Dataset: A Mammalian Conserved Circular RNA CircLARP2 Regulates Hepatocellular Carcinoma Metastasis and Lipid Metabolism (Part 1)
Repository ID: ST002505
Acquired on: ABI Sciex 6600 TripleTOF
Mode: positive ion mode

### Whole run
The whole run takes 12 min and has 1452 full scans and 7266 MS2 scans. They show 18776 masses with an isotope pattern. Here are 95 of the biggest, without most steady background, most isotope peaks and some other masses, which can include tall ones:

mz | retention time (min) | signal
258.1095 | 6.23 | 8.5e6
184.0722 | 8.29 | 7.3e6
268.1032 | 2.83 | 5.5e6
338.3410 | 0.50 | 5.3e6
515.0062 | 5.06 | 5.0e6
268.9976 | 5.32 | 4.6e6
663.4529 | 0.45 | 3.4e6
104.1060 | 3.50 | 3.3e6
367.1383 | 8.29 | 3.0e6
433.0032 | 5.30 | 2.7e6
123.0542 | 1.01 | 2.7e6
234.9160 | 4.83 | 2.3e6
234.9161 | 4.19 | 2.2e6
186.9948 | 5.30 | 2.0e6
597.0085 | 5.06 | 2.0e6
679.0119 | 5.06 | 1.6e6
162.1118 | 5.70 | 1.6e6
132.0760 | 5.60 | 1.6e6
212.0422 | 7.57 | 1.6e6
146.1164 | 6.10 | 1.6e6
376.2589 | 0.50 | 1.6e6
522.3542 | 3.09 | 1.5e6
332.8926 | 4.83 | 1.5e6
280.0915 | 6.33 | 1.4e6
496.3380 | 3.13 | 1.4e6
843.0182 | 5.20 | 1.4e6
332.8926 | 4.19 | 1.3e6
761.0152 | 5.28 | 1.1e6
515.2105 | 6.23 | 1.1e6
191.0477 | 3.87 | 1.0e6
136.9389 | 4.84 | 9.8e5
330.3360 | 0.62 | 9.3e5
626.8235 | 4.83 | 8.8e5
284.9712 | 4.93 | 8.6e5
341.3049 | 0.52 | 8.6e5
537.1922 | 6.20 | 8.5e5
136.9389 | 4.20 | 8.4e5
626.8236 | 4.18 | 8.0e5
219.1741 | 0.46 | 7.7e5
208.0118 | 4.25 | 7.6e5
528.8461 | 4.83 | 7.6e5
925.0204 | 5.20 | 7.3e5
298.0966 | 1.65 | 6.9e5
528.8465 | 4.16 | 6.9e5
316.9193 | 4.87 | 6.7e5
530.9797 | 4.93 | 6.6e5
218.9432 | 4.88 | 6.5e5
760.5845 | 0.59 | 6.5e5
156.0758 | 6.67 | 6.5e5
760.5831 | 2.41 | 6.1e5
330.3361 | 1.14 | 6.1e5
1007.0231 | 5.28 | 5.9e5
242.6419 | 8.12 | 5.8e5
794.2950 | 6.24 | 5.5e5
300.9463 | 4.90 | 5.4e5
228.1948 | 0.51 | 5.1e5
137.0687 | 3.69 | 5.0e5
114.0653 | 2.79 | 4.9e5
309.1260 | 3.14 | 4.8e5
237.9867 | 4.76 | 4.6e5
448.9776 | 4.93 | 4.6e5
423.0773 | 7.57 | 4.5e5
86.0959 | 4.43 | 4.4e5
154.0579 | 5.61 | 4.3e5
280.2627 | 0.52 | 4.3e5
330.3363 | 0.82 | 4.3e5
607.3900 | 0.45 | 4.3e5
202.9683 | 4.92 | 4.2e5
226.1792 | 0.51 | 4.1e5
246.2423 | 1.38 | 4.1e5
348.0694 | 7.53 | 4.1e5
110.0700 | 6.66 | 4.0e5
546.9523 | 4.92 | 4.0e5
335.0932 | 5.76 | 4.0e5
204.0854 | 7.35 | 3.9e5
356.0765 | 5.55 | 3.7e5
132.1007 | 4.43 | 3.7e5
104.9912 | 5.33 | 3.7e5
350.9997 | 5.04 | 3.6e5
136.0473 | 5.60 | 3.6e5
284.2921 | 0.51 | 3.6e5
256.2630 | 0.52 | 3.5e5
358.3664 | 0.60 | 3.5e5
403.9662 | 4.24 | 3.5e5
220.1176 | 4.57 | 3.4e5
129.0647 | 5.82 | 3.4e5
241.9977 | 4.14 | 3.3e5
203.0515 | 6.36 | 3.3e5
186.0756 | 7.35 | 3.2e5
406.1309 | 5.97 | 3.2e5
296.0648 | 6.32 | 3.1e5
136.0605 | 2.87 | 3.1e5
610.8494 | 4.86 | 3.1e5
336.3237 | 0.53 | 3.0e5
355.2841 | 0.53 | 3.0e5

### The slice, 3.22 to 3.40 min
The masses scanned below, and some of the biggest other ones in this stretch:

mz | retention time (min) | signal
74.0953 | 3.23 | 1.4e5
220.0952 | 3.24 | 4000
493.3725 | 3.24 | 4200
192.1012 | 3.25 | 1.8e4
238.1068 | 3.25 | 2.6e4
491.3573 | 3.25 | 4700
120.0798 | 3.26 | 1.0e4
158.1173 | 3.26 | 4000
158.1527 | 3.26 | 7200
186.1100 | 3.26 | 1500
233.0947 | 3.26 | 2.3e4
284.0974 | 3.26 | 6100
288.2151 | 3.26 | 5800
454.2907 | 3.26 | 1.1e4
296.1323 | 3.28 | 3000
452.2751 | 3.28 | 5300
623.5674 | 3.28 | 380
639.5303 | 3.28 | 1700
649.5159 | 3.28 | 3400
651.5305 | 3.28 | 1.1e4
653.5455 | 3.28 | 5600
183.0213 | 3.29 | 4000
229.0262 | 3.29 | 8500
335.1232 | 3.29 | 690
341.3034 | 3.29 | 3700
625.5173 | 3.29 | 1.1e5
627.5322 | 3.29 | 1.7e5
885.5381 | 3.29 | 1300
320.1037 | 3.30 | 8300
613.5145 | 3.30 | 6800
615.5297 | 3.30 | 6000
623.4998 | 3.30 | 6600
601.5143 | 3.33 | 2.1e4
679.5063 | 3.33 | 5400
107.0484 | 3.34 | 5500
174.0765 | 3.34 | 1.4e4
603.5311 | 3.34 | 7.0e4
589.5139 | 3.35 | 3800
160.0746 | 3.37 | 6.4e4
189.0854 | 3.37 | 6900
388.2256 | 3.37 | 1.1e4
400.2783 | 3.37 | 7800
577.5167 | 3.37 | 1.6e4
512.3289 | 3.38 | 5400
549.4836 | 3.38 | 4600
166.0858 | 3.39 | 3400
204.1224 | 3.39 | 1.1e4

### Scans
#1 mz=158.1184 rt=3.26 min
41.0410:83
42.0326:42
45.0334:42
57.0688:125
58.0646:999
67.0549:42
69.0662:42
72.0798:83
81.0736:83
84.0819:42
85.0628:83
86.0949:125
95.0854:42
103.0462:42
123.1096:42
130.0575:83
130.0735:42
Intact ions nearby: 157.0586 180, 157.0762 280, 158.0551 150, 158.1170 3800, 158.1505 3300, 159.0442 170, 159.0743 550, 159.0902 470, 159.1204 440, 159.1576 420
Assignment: Ion formula C8H16NO2+; adduct and structure open.
Peak assignments:
95.0854 C7H11+ (CH5NO2 lost)
86.0949 C5H12N+ (C3H4O2 lost)
84.0819 C5H10N+ (C3H6O2 lost)
72.0798 C4H10N+ (C4H6O2 lost)
67.0549 C5H7+ (C3H9NO2 lost)
58.0646 C3H8N+
57.0688 C4H9+
45.0334 C2H5O+
42.0326 C2H4N+

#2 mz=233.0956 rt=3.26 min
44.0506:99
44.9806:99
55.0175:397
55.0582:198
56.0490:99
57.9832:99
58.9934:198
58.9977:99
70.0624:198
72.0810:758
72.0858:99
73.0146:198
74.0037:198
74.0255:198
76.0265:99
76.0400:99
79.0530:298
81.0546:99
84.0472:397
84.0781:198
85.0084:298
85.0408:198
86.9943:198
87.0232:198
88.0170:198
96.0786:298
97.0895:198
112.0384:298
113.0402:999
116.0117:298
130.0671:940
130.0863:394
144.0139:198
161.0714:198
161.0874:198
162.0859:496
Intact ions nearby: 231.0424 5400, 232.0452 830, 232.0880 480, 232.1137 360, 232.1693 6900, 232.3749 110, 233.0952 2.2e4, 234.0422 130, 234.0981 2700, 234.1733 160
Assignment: C9H17N2O3S+; most likely C9H16N2O3S as [M+H]+. No structure assigned. Likely class: Carboxylic acids and derivatives.
Possible structures for C9H16N2O3S [M+H]+ (probability):
CCCC1NC(C(=O)NCC(=O)O)CS1 (in silico): 0.11
CC(C)C1NC(C(=O)NCC(=O)O)CS1 (in silico): 0.04
something else: 0.85
Peak assignments:
161.0714 C9H9N2O+
130.0863 C6H12NO2+
130.0671 C6H12NS+
112.0384 C5H6NO2+
85.0408 C3H5N2O+
79.0530 C6H7+
76.0400 C2H6NO2+
72.0810 C4H10N+
58.9934 C2H3S+
56.0490 C3H6N+
55.0175 C3H3O+
44.9806 CHS+
44.0506 C2H6N+

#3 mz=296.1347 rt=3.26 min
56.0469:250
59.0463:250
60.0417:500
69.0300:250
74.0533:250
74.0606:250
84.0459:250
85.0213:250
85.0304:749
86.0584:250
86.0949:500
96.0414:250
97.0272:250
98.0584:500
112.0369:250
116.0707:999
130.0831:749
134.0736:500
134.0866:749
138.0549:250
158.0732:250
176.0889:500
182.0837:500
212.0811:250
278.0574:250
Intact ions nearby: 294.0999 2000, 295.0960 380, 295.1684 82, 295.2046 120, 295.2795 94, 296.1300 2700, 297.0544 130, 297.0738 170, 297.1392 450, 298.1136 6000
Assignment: Precursor loses C6H12O6 to 116.0707. Small ions: 116.0707 C5H10NO2+, 86.0949 C5H12N+, 86.0584 C4H8NO+, 74.0606 C3H8NO+.

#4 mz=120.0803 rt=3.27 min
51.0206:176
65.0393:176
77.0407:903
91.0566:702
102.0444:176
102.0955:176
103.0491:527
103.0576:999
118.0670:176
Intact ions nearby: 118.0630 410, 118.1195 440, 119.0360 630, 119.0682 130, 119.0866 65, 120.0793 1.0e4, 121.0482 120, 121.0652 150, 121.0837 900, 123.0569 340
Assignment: Ion formula probably C8H10N+. This scan alone may not settle the call. Much of the strong signal is not assigned to this ion.

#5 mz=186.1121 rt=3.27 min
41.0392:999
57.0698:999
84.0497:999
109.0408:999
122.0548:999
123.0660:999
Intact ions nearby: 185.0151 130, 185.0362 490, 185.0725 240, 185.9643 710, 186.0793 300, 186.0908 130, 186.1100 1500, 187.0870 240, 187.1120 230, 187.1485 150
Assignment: Ion formula C9H16NO3+; adduct and structure open. This scan alone may not settle the call. Much of the strong signal is not assigned to this ion.

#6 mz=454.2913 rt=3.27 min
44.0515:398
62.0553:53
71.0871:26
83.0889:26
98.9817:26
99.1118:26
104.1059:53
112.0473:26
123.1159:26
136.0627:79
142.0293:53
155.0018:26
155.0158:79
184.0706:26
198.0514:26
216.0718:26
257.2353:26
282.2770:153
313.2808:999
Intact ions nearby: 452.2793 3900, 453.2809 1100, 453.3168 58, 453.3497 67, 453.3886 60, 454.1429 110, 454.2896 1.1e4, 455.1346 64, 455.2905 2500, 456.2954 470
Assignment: Ion formula C21H45NO7P+; adduct and structure open. This scan alone may not settle the call.

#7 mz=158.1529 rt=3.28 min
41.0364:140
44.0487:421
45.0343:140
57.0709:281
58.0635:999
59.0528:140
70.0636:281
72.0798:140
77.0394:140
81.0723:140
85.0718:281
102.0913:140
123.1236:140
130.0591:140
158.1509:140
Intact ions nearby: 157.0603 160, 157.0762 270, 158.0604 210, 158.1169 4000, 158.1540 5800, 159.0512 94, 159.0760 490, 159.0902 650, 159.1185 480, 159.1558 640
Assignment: Ion formula probably C9H20NO+. Much of the strong signal is not assigned to this ion.

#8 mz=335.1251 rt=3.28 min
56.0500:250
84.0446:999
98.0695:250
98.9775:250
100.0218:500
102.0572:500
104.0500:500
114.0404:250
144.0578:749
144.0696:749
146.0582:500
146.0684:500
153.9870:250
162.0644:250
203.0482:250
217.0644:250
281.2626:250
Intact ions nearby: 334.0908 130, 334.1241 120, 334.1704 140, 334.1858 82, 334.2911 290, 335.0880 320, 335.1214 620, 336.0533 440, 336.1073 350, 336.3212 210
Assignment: Small ions: 104.0500 C7H6N+, 84.0446 C4H6NO+, 56.0500 C3H6N+.

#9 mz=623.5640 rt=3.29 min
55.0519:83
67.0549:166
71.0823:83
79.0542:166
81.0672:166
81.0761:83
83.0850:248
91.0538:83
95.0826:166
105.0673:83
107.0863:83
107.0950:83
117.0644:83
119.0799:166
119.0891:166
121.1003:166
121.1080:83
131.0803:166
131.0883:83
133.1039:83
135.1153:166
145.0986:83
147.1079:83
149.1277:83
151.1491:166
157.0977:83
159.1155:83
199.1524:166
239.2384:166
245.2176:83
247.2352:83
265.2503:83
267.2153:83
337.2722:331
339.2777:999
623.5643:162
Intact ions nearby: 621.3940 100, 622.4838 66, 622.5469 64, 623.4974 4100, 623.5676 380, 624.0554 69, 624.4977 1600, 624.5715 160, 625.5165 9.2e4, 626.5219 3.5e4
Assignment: Small ions: 151.1491 C11H19+, 131.0803 C5H11N2O2+, 119.0799 C4H11N2O2+, 117.0644 C4H9N2O2+, 107.0863 C8H11+, 83.0850 C6H11+, 79.0542 C6H7+, 67.0549 C5H7+. The spectrum may be mixed.

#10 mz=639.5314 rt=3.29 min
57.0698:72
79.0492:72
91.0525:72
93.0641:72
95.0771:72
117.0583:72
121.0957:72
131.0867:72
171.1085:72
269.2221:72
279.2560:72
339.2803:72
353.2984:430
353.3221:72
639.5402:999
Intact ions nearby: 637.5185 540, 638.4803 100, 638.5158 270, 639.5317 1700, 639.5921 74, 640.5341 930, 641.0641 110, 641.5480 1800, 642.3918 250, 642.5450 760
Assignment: Small ions: 121.0957 C4H13N2O2+, 57.0698 C4H9+.

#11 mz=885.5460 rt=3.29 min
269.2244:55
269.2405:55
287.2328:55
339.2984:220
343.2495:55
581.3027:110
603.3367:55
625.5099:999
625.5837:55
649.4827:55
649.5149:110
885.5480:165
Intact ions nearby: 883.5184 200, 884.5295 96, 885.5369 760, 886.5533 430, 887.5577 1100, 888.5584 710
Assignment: C47H82O13P+; most likely C47H81O13P as [M+H]+. No structure assigned.
Peak assignments:
885.5480 C47H82O13P+ (precursor)
581.3027 C27H50O11P+
343.2495 C19H35O5+
269.2244 C20H29+

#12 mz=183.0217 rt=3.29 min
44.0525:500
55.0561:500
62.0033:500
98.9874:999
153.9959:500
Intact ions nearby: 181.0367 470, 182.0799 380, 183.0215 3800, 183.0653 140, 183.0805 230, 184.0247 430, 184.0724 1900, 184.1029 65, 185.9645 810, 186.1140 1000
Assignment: Likely inorganic or metal-containing ion. This scan alone may not settle the call.

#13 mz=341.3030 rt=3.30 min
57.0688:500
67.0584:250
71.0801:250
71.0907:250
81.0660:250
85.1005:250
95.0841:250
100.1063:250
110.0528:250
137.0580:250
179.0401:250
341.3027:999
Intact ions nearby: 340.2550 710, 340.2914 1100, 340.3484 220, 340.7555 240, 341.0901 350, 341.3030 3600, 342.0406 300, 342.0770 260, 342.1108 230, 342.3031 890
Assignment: Tentatively the lipid MG 18:0 (C21H42O4, [M+H-H2O]+).

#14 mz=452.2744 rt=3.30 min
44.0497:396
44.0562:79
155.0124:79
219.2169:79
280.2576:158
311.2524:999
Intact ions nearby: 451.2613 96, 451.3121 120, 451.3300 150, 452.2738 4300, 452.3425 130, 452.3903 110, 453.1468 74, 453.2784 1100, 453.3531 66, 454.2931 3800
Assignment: Tentatively the lipid LPE 16:1 (C21H42NO7P, [M+H]+).
Peak assignments:
44.0497 C2H6N+

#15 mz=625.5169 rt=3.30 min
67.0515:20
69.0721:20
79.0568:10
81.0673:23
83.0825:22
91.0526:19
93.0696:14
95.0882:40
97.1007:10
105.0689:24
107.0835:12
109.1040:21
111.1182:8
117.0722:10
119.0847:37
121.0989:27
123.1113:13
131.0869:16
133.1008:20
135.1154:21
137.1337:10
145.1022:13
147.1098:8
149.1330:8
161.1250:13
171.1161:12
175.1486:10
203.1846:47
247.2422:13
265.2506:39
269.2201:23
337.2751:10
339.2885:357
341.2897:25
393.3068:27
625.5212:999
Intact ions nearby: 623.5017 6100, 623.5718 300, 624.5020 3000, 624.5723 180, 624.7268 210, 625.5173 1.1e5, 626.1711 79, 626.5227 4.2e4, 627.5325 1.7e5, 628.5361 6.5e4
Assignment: C41H69O4+; most likely C41H70O5 as [M+H-H2O]+. No structure assigned.
Peak assignments:
625.5212 C41H69O4+ (precursor)
339.2885 C21H39O3+
265.2506 C18H33O+
135.1154 C10H15+
133.1008 C10H13+
131.0869 C10H11+
119.0847 C9H11+
105.0689 C8H9+
91.0526 C7H7+

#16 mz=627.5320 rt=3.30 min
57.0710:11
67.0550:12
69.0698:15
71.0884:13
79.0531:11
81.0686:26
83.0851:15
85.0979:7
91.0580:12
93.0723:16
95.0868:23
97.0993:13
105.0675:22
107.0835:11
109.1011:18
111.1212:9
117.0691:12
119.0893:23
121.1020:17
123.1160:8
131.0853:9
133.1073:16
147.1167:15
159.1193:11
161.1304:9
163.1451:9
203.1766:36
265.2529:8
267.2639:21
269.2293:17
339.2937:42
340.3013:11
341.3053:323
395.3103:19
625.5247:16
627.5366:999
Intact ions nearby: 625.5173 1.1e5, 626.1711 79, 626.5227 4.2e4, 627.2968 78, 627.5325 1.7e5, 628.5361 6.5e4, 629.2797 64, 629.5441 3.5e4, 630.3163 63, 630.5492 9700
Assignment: Small ions: 121.1020 C9H13+, 109.1011 C8H13+, 95.0868 C7H11+.

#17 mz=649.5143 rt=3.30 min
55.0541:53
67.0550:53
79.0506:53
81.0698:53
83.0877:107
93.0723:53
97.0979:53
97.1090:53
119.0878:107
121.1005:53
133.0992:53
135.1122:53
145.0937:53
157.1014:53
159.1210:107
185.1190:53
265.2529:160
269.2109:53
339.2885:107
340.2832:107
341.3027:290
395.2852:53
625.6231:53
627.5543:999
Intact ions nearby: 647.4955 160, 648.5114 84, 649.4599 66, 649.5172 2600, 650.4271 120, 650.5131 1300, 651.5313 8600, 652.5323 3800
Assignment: Small ions: 157.1014 C12H13+, 81.0698 C6H9+, 67.0550 C5H7+, 55.0541 C4H7+.

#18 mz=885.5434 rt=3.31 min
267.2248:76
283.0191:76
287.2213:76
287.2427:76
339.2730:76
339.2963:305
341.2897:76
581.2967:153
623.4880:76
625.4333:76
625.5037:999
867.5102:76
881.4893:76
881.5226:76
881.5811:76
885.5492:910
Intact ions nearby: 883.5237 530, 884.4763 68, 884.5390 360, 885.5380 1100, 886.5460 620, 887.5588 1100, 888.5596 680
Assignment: C47H82O13P+; most likely C47H81O13P as [M+H]+. No structure assigned. This scan alone may not settle the call.
Peak assignments:
885.5492 C47H82O13P+ (precursor)
625.5037 C37H69O7+
625.4333 C35H61O9+
623.4880 C37H67O7+
287.2213 C16H31O4+
283.0191 C8H12O9P+

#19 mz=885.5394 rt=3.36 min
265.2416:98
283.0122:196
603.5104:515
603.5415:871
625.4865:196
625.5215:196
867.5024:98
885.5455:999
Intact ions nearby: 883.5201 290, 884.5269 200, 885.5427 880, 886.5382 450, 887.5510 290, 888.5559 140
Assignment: C47H82O13P+; most likely C47H81O13P as [M+H]+. No structure assigned. This scan alone may not settle the call.
Peak assignments:
885.5455 C47H82O13P+ (precursor)
603.5415 C36H76O4P+

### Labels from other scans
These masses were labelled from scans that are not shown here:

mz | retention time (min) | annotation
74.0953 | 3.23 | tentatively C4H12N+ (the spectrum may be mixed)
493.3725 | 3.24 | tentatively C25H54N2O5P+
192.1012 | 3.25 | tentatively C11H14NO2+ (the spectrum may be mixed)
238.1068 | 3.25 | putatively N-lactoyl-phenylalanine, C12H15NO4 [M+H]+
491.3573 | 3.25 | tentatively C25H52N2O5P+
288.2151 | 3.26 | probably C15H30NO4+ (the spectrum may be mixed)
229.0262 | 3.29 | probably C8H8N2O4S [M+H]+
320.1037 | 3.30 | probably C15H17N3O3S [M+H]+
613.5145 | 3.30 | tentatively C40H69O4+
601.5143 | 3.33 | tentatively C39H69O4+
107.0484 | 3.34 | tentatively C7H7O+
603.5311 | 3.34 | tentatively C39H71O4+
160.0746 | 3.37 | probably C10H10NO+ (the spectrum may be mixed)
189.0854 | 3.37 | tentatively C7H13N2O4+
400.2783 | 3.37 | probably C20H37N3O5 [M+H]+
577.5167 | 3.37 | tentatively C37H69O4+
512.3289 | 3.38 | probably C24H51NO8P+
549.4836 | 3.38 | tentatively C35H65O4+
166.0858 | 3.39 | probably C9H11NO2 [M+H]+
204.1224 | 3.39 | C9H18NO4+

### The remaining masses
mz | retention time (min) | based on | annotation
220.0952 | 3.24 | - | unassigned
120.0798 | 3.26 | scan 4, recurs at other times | tentatively C8H10N+ (the spectrum may be mixed) (perhaps background, or a peak's tail)
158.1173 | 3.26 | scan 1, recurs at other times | C8H16NO2+ (perhaps background, or a peak's tail)
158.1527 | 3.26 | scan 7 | tentatively C9H20NO+ (the spectrum may be mixed)
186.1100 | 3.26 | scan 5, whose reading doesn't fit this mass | unassigned
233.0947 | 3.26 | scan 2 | probably C9H16N2O3S [M+H]+
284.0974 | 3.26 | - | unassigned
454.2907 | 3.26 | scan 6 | probably C21H45NO7P+
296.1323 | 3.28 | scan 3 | unassigned
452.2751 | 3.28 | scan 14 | tentatively LPE 16:1, C21H42NO7P [M+H]+
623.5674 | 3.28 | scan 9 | unassigned
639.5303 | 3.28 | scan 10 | unassigned
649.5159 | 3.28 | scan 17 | unassigned
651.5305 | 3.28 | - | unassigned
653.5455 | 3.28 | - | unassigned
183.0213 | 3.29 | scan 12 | probably an inorganic or metal-containing ion
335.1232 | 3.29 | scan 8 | unassigned
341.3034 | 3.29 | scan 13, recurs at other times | tentatively MG 18:0, C21H42O4 [M+H-H2O]+ (perhaps background, or a peak's tail)
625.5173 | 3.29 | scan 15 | probably C41H70O5 [M+H-H2O]+
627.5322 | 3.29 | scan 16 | unassigned
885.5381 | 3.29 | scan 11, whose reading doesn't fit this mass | unassigned
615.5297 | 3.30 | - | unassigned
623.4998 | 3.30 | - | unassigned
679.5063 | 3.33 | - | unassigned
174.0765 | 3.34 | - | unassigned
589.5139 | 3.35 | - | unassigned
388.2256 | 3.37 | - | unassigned